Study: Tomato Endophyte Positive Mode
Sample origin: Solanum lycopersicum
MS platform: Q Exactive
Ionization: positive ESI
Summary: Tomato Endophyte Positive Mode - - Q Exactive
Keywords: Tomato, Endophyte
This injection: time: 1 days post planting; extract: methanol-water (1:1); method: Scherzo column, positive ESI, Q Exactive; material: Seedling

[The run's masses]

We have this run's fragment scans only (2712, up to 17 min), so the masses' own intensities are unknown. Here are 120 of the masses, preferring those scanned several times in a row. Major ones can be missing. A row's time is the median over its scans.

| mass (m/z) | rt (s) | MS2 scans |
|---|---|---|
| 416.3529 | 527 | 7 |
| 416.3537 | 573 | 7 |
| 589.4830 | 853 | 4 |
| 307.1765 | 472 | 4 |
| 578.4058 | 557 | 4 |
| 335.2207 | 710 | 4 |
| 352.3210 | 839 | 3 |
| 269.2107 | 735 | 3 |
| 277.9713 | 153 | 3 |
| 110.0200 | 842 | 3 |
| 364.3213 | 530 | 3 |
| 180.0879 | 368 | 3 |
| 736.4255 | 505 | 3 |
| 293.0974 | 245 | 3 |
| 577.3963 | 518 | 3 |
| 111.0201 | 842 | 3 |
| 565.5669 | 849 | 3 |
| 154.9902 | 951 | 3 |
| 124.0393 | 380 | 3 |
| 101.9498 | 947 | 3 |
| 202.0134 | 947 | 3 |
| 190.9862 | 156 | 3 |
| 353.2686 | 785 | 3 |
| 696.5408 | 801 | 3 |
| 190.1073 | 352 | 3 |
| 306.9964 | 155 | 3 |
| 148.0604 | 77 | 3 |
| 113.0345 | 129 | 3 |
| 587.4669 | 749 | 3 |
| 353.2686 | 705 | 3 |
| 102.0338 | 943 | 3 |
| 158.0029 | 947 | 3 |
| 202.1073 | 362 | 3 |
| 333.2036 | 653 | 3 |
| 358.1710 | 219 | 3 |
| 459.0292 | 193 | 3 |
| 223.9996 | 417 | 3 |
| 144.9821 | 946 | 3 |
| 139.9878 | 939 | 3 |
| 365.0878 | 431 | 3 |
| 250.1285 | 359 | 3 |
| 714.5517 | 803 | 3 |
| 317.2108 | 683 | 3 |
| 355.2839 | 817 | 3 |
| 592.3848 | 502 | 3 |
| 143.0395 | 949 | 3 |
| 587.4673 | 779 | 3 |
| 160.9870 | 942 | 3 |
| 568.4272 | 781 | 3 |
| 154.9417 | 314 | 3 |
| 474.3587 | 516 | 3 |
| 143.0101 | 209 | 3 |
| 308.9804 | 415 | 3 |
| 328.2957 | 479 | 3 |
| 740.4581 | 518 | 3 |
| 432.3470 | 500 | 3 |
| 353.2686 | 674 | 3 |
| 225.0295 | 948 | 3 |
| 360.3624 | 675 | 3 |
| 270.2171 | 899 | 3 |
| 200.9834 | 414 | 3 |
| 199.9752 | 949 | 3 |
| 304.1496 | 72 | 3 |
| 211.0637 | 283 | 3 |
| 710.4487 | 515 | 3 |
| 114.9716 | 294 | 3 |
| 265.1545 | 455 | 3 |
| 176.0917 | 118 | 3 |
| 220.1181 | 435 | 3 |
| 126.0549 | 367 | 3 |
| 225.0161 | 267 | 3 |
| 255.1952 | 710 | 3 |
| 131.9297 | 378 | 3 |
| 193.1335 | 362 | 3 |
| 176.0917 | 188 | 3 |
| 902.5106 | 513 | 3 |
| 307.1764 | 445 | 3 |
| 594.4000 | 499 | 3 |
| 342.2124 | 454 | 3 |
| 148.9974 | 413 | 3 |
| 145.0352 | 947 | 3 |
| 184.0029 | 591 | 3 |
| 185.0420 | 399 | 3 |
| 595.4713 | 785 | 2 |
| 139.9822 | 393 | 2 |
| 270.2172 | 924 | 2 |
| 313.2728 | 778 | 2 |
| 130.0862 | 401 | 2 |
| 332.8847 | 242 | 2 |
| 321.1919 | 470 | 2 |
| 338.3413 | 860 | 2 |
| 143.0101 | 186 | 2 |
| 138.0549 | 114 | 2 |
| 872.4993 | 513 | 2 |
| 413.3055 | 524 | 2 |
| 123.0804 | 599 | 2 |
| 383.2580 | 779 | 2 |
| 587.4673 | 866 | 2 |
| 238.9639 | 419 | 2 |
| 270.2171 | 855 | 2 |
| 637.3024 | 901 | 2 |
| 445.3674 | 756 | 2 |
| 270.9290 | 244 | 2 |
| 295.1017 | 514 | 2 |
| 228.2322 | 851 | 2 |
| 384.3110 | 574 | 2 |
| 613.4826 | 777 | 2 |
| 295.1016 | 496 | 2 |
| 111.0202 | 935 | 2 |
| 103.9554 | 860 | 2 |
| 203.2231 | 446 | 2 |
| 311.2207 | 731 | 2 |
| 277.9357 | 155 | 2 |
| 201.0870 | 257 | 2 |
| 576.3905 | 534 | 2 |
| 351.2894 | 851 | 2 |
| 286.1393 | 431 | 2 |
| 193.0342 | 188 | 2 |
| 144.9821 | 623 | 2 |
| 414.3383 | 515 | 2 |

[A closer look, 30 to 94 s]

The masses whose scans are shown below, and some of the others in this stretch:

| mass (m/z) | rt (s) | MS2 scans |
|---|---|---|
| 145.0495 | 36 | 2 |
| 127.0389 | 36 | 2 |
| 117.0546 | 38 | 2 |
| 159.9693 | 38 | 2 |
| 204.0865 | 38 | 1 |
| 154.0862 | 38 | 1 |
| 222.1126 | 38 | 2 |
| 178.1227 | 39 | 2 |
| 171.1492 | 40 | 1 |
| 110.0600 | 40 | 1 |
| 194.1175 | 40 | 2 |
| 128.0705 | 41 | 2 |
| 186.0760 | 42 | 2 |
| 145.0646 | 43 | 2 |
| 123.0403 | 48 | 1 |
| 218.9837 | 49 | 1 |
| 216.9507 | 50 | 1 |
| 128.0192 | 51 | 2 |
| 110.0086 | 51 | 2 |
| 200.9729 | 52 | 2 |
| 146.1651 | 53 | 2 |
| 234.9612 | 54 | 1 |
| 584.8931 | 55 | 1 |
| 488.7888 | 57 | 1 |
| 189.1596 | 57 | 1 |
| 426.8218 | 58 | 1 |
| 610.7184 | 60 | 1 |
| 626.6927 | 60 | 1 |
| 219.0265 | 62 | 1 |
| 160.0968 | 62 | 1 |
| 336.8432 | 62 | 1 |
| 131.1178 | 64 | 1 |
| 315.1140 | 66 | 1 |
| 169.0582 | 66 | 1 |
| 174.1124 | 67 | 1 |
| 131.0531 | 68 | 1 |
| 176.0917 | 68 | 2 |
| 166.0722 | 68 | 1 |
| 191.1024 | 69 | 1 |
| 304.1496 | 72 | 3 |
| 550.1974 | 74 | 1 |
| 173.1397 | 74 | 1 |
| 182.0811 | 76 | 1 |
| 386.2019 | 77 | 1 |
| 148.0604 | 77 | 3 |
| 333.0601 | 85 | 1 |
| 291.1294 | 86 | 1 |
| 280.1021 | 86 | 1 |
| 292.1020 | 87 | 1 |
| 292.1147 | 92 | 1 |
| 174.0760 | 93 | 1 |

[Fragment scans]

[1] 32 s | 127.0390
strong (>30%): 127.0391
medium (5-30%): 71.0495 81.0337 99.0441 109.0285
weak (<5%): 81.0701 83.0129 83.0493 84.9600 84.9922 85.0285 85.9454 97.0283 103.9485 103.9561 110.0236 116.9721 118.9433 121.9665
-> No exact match. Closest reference: patulin, O=C1C=C2C(=CCOC2O)O1 ([M+H]+ 155.0339), shifted by -27.9949 (-CO). So [M+H]+ of C6H6O3. The formula is firmer than the structure.

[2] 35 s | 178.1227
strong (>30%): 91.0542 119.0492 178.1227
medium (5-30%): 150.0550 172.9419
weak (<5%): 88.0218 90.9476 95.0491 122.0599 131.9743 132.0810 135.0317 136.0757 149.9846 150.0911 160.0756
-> Composition C11H16NO+; not identified further.
Possible structures for C11H16NO [M]+ (probability):
- [(E)-2-(4-hydroxyphenyl)ethenyl]-trimethylazanium, C[N+](C)(C)C=Cc1ccc(O)cc1 (0.12)
- trimethyl(phenacyl)azanium, C[N+](C)(C)CC(=O)c1ccccc1 (0.10)
- trimethyl-(4-methylbenzoyl)azanium, Cc1ccc(C(=O)[N+](C)(C)C)cc1 (0.06)
- (2-formylphenyl)methyl-trimethylazanium, C[N+](C)(C)Cc1ccccc1C=O (0.05)
- none of these (0.67)

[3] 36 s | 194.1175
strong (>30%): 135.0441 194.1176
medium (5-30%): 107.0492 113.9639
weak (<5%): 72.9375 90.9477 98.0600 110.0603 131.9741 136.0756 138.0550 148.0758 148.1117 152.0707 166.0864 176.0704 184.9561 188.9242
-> Assigned product ions: 135.0441 C8H7O2+, 107.0492 C7H7O+. Composition C11H16NO2+; not identified further.

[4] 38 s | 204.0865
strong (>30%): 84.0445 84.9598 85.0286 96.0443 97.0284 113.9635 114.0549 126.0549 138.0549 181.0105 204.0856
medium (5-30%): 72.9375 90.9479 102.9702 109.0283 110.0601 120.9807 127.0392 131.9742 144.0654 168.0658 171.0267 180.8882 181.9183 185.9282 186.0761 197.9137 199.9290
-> Composition C8H14NO5+; not identified further.
Possible structures (probability):
- N-Acetyl-D-Mannosamine, CC(=O)NC(C=O)C(O)C(O)C(O)CO as [M+H-H2O]+ (0.10)
- CC1=NC2C(O1)OC(CO)C(O)C2O as [M+H]+ (0.10)
- OCC1OC2OCC=NC2C(O)C1O as [M+H]+ (0.03)
- none of these (0.77)

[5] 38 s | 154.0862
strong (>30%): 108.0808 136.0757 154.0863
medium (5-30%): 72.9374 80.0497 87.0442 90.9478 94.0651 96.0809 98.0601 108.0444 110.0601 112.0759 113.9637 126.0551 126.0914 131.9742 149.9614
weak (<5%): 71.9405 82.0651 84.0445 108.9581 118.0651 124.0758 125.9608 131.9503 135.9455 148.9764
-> Composition C8H12NO2+; not identified further.

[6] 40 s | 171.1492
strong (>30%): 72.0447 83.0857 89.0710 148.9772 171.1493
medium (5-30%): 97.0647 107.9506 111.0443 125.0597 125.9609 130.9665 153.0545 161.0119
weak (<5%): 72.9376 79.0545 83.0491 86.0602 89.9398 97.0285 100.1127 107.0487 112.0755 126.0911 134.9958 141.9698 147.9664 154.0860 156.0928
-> Likely formula C9H18N2O ([M+H]+, ion C9H19N2O+).
Possible structures for C9H18N2O [M+H]+ (probability):
- 3-Cyclohexyl-1,1-dimethylurea, CN(C)C(=O)NC1CCCCC1 (0.27)
- none of these (0.73)

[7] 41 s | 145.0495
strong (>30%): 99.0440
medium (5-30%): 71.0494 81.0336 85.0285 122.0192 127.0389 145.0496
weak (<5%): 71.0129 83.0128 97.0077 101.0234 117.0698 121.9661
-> Composition C6H9O4+; not identified further.

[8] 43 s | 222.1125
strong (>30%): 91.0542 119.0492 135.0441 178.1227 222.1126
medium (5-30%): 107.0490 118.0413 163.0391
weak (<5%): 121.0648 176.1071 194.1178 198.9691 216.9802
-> Composition C12H16NO3+; not identified further.

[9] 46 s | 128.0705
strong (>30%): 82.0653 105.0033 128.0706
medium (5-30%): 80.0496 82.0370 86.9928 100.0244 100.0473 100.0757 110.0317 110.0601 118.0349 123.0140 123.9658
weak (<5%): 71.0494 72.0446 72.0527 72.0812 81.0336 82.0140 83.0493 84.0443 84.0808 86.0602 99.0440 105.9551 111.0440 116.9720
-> Fragments: 110.0601 C6H8NO+, 100.0757 C5H10NO+, 82.0653 C5H8N+. Composition C6H10NO2+; not identified further.

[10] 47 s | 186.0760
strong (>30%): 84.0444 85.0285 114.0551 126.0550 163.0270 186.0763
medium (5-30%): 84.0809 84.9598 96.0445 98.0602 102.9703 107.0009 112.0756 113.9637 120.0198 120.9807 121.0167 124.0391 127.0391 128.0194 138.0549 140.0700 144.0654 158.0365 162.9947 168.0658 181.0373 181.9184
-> Fragment formulas: 126.0550 C6H8NO2+, 114.0551 C5H8NO2+, 85.0285 C4H5O2+, 84.0444 C4H6NO+. Composition C8H12NO4+; not identified further.

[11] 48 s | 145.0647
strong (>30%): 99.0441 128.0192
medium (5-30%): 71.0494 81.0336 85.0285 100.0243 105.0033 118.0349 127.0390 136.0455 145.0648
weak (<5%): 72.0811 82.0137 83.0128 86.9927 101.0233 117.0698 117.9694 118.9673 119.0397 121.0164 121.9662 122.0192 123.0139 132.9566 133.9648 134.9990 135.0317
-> Ion formula probably C10H9O+. The call may need more than this one scan. Some main peaks are unassigned, so the spectrum may be mixed.

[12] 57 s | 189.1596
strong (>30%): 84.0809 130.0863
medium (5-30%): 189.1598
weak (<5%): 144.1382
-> Peaks explained: 130.0863 C6H12NO2+, 84.0809 C5H10N+. Composition C9H21N2O2+; not identified further. Likely class: Carboxylic acids and derivatives.

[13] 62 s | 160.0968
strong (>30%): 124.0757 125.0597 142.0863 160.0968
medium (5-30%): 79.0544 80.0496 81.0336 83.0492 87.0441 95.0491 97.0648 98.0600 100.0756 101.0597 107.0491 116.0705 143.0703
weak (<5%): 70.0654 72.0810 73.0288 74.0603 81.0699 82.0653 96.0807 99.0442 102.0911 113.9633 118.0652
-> Assigned ions: 142.0863 C7H12NO2+, 125.0597 C7H9O2+, 124.0757 C7H10NO+, 81.0336 C5H5O+. Composition C7H14NO3+; not identified further.

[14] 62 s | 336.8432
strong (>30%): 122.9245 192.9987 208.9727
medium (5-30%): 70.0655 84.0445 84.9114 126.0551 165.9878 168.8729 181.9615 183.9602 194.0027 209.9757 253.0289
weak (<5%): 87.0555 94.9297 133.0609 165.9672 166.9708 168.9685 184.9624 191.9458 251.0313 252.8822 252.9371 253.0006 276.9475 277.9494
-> Likely inorganic or metal-containing ion. A better scan would help confirm this.

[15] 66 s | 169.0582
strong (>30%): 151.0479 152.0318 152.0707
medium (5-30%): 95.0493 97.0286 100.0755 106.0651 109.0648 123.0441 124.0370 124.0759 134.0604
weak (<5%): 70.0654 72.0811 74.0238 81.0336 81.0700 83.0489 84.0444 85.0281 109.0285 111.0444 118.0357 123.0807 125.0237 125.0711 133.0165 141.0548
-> Losses from the precursor: NH3 to 152.0318, H2O to 151.0479. Tentatively Glutamine, NC(=O)CCC(N)C(=O)O (C5H10N2O3, [M+Na]+). Likely class: Carboxylic acids and derivatives.
Possible structures for C5H10N2O3 [M+Na]+ (probability):
- Glutamine, NC(=O)CCC(N)C(=O)O (0.66)
- none of these (0.34)

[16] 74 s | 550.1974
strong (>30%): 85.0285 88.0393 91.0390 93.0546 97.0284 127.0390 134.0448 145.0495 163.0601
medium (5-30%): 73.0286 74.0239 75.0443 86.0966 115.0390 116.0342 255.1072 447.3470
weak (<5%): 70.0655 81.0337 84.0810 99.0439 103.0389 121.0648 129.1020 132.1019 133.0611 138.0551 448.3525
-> Small ions: 127.0390 C6H7O3+, 97.0284 C5H5O2+, 93.0546 C3H9O3+, 91.0390 C3H7O3+, 85.0285 C4H5O2+. No confident formula. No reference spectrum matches.

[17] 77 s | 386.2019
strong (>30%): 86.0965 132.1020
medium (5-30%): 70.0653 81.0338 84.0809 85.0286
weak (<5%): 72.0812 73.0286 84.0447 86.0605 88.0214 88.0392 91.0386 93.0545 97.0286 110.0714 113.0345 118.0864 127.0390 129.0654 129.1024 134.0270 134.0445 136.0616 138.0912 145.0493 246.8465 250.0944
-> Candidate ion formulas, none certain: C15H32NO10+, score 0.86. Under C15H32NO10+: assigned product ions: 145.0493 C6H9O4+, 85.0286 C4H5O2+, 81.0338 C5H5O+. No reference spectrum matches.

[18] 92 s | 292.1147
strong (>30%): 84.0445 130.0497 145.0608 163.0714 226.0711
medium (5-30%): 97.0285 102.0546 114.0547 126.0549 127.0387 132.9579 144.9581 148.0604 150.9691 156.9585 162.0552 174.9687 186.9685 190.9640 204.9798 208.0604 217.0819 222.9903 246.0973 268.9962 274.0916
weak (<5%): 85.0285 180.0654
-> Losses from the precursor: C2H5NO2 to 217.0819, C5H7NO3 to 163.0714. Ion formula probably C10H18N3O7+. This ion alone may not settle the call.

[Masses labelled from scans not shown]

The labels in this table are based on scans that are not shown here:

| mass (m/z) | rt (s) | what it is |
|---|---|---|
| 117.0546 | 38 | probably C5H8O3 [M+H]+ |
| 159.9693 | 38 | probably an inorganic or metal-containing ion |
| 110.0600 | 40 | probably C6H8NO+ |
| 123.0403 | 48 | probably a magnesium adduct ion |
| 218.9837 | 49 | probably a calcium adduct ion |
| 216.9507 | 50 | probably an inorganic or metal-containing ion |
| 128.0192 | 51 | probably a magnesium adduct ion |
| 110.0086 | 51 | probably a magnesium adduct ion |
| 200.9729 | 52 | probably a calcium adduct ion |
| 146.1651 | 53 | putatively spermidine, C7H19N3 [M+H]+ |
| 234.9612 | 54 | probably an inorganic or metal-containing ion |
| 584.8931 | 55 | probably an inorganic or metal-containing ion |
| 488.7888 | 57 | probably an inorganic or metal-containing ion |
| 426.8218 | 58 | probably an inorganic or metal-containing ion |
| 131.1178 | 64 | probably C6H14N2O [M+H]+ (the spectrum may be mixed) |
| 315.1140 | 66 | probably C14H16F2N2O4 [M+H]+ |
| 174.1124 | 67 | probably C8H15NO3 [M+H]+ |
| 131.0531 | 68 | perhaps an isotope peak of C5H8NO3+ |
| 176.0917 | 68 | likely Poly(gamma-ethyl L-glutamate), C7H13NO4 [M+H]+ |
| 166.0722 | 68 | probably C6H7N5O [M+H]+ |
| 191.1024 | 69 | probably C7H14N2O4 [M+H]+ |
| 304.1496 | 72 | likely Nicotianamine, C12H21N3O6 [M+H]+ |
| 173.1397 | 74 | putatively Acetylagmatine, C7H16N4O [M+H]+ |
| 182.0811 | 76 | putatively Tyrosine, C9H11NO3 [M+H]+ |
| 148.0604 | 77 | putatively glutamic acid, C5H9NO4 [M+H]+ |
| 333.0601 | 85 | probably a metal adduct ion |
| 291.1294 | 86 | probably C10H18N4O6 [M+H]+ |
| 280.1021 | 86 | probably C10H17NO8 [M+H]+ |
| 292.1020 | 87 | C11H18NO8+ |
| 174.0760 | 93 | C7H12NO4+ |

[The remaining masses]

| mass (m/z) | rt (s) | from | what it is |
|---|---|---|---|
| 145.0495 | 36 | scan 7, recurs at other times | C6H9O4+ (perhaps background, or a peak's tail) |
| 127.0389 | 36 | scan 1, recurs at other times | probably C6H6O3 [M+H]+ (perhaps background, or a peak's tail) |
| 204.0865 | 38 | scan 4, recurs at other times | C8H14NO5+ (perhaps background, or a peak's tail) |
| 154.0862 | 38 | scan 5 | C8H12NO2+ |
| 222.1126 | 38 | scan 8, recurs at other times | C12H16NO3+ (perhaps background, or a peak's tail) |
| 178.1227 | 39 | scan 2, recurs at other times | C11H16NO+ (perhaps background, or a peak's tail) |
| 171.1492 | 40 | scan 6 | probably C9H18N2O [M+H]+ |
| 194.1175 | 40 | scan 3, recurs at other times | C11H16NO2+ (perhaps background, or a peak's tail) |
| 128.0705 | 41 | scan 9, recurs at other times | C6H10NO2+ (perhaps background, or a peak's tail) |
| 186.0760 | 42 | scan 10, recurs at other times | C8H12NO4+ (perhaps background, or a peak's tail) |
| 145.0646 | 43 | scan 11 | tentatively C10H9O+ (the spectrum may be mixed) |
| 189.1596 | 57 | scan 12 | C9H21N2O2+ |
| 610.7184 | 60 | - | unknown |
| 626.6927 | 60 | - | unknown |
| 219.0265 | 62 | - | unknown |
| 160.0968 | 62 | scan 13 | C7H14NO3+ |
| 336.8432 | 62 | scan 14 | probably an inorganic or metal-containing ion |
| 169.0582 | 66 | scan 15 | tentatively Glutamine, C5H10N2O3 [M+Na]+ |
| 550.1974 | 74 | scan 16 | unknown |
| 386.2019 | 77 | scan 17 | unknown |
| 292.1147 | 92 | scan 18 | tentatively C10H18N3O7+ |